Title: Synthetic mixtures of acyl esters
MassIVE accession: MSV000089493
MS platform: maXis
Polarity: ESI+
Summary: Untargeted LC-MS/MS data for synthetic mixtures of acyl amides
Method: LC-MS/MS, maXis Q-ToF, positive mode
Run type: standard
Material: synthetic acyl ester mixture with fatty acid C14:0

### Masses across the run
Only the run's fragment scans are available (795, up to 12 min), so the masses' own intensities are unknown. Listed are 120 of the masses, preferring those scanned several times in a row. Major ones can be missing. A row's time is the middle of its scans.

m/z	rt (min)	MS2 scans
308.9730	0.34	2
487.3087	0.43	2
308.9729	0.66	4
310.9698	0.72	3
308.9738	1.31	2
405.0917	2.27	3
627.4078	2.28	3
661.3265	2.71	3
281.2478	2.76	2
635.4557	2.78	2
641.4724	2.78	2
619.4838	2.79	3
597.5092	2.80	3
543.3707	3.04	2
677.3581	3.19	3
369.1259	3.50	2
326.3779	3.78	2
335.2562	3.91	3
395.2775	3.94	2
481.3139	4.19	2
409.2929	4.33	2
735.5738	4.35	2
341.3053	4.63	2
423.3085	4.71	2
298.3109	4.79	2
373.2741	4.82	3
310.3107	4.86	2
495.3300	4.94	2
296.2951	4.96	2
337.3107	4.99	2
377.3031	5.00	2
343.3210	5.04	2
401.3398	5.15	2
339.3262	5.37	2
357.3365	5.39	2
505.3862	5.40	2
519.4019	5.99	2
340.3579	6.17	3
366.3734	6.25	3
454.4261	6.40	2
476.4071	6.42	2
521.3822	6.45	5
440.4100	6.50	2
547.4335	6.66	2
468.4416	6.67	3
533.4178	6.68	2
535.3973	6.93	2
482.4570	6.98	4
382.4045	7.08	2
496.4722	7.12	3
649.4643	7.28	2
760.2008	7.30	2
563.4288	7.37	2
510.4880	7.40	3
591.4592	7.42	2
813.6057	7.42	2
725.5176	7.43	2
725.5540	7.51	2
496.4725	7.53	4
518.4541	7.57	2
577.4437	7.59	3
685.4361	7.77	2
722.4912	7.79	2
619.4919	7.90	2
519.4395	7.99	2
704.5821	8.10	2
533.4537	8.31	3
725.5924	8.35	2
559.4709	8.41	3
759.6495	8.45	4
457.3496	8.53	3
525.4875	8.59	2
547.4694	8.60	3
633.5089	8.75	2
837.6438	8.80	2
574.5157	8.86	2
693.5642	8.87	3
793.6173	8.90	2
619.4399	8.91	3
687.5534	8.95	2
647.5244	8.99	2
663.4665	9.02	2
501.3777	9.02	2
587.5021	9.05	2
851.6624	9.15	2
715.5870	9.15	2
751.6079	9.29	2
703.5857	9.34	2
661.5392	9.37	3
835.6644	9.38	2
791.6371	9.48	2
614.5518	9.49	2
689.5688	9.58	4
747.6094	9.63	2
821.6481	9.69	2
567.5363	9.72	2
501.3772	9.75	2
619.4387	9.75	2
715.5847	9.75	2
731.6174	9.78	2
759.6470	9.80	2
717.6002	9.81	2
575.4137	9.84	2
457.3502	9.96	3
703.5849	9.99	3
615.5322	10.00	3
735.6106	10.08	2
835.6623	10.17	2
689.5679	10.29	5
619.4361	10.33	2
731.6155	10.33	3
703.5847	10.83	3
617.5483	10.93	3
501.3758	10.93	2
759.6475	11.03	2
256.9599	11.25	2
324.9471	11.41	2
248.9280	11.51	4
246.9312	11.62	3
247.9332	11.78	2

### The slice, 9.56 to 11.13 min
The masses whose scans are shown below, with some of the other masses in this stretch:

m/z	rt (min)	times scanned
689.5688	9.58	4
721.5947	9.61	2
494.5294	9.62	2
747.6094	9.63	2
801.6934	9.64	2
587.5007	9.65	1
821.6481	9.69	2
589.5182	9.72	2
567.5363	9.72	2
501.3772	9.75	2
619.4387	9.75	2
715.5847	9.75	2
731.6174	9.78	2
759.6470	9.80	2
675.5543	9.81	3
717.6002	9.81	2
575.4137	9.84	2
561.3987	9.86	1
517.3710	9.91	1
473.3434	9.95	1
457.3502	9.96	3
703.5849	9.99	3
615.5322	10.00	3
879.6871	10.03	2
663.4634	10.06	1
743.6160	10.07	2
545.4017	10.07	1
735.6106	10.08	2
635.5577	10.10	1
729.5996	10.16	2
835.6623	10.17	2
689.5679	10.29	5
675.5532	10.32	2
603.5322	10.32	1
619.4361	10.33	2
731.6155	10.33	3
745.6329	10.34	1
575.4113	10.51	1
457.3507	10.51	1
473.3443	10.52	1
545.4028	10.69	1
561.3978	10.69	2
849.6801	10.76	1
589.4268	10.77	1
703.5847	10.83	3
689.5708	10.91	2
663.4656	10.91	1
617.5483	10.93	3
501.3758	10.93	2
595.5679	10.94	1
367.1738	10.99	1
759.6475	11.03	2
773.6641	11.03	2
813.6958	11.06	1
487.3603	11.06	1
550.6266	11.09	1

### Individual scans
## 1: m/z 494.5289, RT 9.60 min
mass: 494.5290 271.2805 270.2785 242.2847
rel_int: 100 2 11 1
Ion C33H68NO+, likely [M+H]+ of C33H67NO; structure open. Confidence 0.95.
Chance of each structure for C33H67NO [M+H]+: CCCCCCCCCCCCCCCCNC(=O)CCCCCCCCCCCCCCCC (in silico) (0.18) | not listed (0.82)
Assigned peaks: m/z 242.2847 C16H36N+ | m/z 270.2785 C17H36NO+ | m/z 494.5290 C33H68NO+ precursor

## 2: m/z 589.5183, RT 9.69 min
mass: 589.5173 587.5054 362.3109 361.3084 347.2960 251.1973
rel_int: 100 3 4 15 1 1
[M+Na]+ of C36H70O4; probably 2-pentadecanoyloxyhenicosanoic acid, CCCCCCCCCCCCCCCCCCCC(OC(=O)CCCCCCCCCCCCCC)C(=O)O or a near isomer. Confidence 0.74. Likely class: Fatty Acyls. This ion alone may not settle the call.
Assigned peaks: m/z 251.1973 C14H28NaO2+ | m/z 361.3084 C22H42NaO2+ | m/z 589.5173 C36H70NaO4+ precursor

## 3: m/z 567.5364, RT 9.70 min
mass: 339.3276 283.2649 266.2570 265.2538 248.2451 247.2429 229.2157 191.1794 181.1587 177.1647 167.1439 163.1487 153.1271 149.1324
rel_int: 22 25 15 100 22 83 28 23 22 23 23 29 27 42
Elutes with scan 2, and together they fit one molecule, C36H70O4, as [M+Na]+ there and [M+H]+ here. So this ion is probably C36H71O4+.

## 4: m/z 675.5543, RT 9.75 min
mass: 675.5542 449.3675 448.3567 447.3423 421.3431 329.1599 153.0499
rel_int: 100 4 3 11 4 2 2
Best ion formula, uncertain: C40H76NaO6+. A better scan would help confirm this.

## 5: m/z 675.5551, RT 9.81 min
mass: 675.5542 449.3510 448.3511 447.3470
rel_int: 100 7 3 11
Best ion formula, uncertain: C40H76NaO6+. A better scan would help confirm this.

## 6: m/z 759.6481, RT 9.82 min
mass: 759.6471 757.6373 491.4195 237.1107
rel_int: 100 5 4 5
Best ion formula, uncertain: C46H88NaO6+. A better scan would help confirm this.

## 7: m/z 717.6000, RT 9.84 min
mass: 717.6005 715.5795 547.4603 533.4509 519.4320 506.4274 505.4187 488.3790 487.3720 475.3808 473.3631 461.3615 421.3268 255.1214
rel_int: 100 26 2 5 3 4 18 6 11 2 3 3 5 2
Ion formula C43H82NaO6+; adduct and structure open. A better scan would help confirm this.

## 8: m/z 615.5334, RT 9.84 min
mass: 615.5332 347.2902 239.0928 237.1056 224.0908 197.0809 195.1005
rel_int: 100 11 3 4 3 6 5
Ion formula C38H72NaO4+; adduct and structure open. This ion alone may not settle the call.

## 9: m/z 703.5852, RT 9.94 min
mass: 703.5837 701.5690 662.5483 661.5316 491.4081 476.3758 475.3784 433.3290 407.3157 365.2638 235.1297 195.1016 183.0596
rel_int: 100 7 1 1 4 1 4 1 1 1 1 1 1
Best ion formula, uncertain: C42H80NaO6+. A better scan would help confirm this.

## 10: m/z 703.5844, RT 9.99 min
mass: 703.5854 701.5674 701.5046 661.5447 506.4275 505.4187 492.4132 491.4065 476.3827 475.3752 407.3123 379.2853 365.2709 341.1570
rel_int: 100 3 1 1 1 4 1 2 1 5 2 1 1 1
Best ion formula, uncertain: C42H80NaO6+. A better scan would help confirm this.

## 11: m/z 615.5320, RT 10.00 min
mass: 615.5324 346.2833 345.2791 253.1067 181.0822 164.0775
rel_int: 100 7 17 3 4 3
Formula candidates: C35H71N2O6+, score 0.15.

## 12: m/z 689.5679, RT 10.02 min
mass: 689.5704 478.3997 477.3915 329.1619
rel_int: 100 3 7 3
Best ion formula, uncertain: C41H78NaO6+.
Assigned peaks: m/z 477.3915 C28H54NaO4+ | m/z 689.5704 C41H78NaO6+ precursor

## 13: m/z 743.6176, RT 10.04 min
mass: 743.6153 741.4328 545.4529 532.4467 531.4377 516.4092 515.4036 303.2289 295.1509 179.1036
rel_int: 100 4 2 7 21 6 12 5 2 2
Best ion formula, uncertain: C47H83O6+. A better scan would help confirm this.

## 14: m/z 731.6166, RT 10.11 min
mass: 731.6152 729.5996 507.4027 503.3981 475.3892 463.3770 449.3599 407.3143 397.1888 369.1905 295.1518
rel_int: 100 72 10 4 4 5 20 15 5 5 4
Best ion formula, uncertain: C44H84NaO6+. A better scan would help confirm this.

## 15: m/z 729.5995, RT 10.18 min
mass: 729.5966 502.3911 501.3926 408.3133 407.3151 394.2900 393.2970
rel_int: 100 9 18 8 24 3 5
Ion C44H82NaO6+, likely [M+Na]+ of C44H82O6; structure open. A better scan would help confirm this. Confidence 0.70.
Assigned peaks: m/z 393.2970 C22H42NaO4+ | m/z 407.3151 C25H43O4+ | m/z 501.3926 C30H54NaO4+ | m/z 729.5966 C44H82NaO6+ precursor

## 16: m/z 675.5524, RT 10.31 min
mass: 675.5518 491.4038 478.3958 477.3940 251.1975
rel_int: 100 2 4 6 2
Best ion formula, uncertain: C40H76NaO6+. A better scan would help confirm this. Confidence 0.74.
Assigned peaks: m/z 251.1975 C14H28NaO2+ | m/z 477.3940 C30H53O4+ | m/z 675.5518 C40H76NaO6+ precursor

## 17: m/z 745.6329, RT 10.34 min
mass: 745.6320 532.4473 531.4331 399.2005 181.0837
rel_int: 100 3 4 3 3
Best ion formula, uncertain: C45H86NaO6+.

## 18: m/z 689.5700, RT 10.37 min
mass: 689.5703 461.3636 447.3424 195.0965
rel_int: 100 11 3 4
Best ion formula, uncertain: C41H78NaO6+. A better scan would help confirm this.

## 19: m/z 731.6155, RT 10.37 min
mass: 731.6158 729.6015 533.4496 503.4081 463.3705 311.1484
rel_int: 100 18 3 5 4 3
Best ion formula, uncertain: C44H84NaO6+. A better scan would help confirm this.

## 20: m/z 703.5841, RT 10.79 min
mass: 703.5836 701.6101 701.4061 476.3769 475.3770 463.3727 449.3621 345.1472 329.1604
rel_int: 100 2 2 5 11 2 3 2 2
Ion formula C42H80NaO6+; adduct and structure open. A better scan would help confirm this.

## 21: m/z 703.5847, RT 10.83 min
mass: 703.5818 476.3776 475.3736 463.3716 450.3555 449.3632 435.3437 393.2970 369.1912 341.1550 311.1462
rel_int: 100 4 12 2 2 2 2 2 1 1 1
Ion formula C42H80NaO6+; adduct and structure open. A better scan would help confirm this.

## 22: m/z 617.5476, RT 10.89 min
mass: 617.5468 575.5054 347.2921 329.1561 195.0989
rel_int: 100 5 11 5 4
[M+Na]+ of C38H74O4; a weak lead is CCCCCCCCCCCCCCCCCCCC(OC(=O)CCCCCCCCCCCCCCCC)C(=O)O or something close to it. A better scan would help confirm this. Confidence 0.60.
Chance of each structure for C38H74O4 [M+Na]+: CCCCCCCCCCCCCCCCCCCC(OC(=O)CCCCCCCCCCCCCCCC)C(=O)O (0.23) | 9-heptadecanoyloxyhenicosanoic acid, CCCCCCCCCCCCCCCCC(=O)OC(CCCCCCCCCCCC)CCCCCCCC(=O)O (0.17) | not listed (0.60)
Assigned peaks: m/z 195.0989 C9H16NaO3+ | m/z 347.2921 C21H40NaO2+ | m/z 617.5468 C38H74NaO4+ precursor

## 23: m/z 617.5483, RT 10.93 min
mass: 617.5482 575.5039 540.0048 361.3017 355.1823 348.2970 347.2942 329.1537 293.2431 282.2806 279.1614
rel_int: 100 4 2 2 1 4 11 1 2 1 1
Ion formula C38H74NaO4+; adduct and structure open. This ion alone may not settle the call.

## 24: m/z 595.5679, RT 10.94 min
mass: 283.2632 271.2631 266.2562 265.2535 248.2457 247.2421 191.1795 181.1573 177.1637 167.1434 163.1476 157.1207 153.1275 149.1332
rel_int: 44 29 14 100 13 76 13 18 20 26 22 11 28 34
Comes out with scan 22, and together they fit one molecule, C38H74O4, as [M+Na]+ there and [M+H]+ here. C38H74O4, [M+H]+, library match (level 2). SMILES CCCCCCCCCCCCCCCCCCCC(OC(=O)CCCCCCCCCCCCCCCC)C(=O)O Chain, branch and double-bond positions are not determined.
Assigned peaks: m/z 149.1332 C11H17+ | m/z 153.1275 C10H17O+ | m/z 163.1476 C12H19+ | m/z 167.1434 C11H19O+ | m/z 177.1637 C13H21+ | m/z 191.1795 C14H23+ | m/z 247.2421 C18H31+ | m/z 271.2631 C17H35O2+ | m/z 283.2632 C18H35O2+

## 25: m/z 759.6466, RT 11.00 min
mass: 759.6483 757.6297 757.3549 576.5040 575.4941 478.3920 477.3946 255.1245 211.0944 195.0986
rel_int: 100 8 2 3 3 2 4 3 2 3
Best ion formula, uncertain: C46H88NaO6+. A better scan would help confirm this.

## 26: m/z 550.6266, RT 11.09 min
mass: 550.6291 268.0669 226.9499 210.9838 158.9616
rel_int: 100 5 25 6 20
Likely inorganic or metal-containing ion. Confidence 0.65.

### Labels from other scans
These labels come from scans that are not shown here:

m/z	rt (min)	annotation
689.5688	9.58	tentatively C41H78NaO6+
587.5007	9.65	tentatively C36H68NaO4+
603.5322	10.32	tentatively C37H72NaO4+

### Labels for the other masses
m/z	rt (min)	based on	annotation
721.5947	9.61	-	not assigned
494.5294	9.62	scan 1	probably C33H67NO [M+H]+
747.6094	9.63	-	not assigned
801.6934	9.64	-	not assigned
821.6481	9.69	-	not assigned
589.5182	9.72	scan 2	likely 2-pentadecanoyloxyhenicosanoic acid or an isomer, C36H70O4 [M+Na]+
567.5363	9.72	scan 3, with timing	probably [M+H]+ of the molecule that gives 589.5182 (likely 2-pentadecanoyloxyhenicosanoic acid or an isomer)
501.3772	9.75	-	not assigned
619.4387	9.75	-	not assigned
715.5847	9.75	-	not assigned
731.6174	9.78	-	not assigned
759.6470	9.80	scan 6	tentatively C46H88NaO6+
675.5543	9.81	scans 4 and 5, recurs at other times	tentatively C40H76NaO6+ (perhaps background, or a peak's tail)
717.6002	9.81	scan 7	probably C43H82NaO6+
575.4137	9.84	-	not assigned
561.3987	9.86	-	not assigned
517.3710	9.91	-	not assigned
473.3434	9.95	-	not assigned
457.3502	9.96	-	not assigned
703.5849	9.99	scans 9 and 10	tentatively C42H80NaO6+
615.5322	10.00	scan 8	probably C38H72NaO4+
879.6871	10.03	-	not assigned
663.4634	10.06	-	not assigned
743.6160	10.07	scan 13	tentatively C47H83O6+
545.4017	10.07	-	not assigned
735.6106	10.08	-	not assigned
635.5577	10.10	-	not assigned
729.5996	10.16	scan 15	probably C44H82O6 [M+Na]+
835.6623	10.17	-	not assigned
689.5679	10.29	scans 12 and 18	tentatively C41H78NaO6+
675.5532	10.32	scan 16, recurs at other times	tentatively C40H76NaO6+ (perhaps background, or a peak's tail)
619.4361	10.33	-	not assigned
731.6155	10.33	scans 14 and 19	tentatively C44H84NaO6+
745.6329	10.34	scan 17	tentatively C45H86NaO6+
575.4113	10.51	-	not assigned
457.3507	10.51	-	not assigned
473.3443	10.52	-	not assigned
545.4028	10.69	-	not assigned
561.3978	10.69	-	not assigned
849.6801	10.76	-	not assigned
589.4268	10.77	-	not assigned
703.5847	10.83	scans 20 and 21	probably C42H80NaO6+
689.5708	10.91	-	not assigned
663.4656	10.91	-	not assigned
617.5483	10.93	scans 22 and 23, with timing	probably [M+Na]+ of the molecule that gives 595.5679 (C38H74O4)
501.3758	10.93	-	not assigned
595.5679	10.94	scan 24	putatively CCCCCCCCCCCCCCCCCCCC(OC(=O)CCCCCCCCCCCCCCCC)C(=O)O or an isomer, C38H74O4 [M+H]+
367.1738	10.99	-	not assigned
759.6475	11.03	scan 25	tentatively C46H88NaO6+
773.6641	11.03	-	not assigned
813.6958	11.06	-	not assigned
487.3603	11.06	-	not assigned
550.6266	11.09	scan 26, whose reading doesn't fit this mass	not assigned

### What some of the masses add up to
- At 9.72 min, 2 masses probably come from one molecule, likely 2-pentadecanoyloxyhenicosanoic acid or an isomer (C36H70O4): 589.5182 [M+Na]+ and 567.5363 [M+H]+.
- At 10.94 min, 2 masses probably come from one molecule, putatively CCCCCCCCCCCCCCCCCCCC(OC(=O)CCCCCCCCCCCCCCCC)C(=O)O or an isomer (C38H74O4): 595.5679 [M+H]+ and 617.5483 [M+Na]+.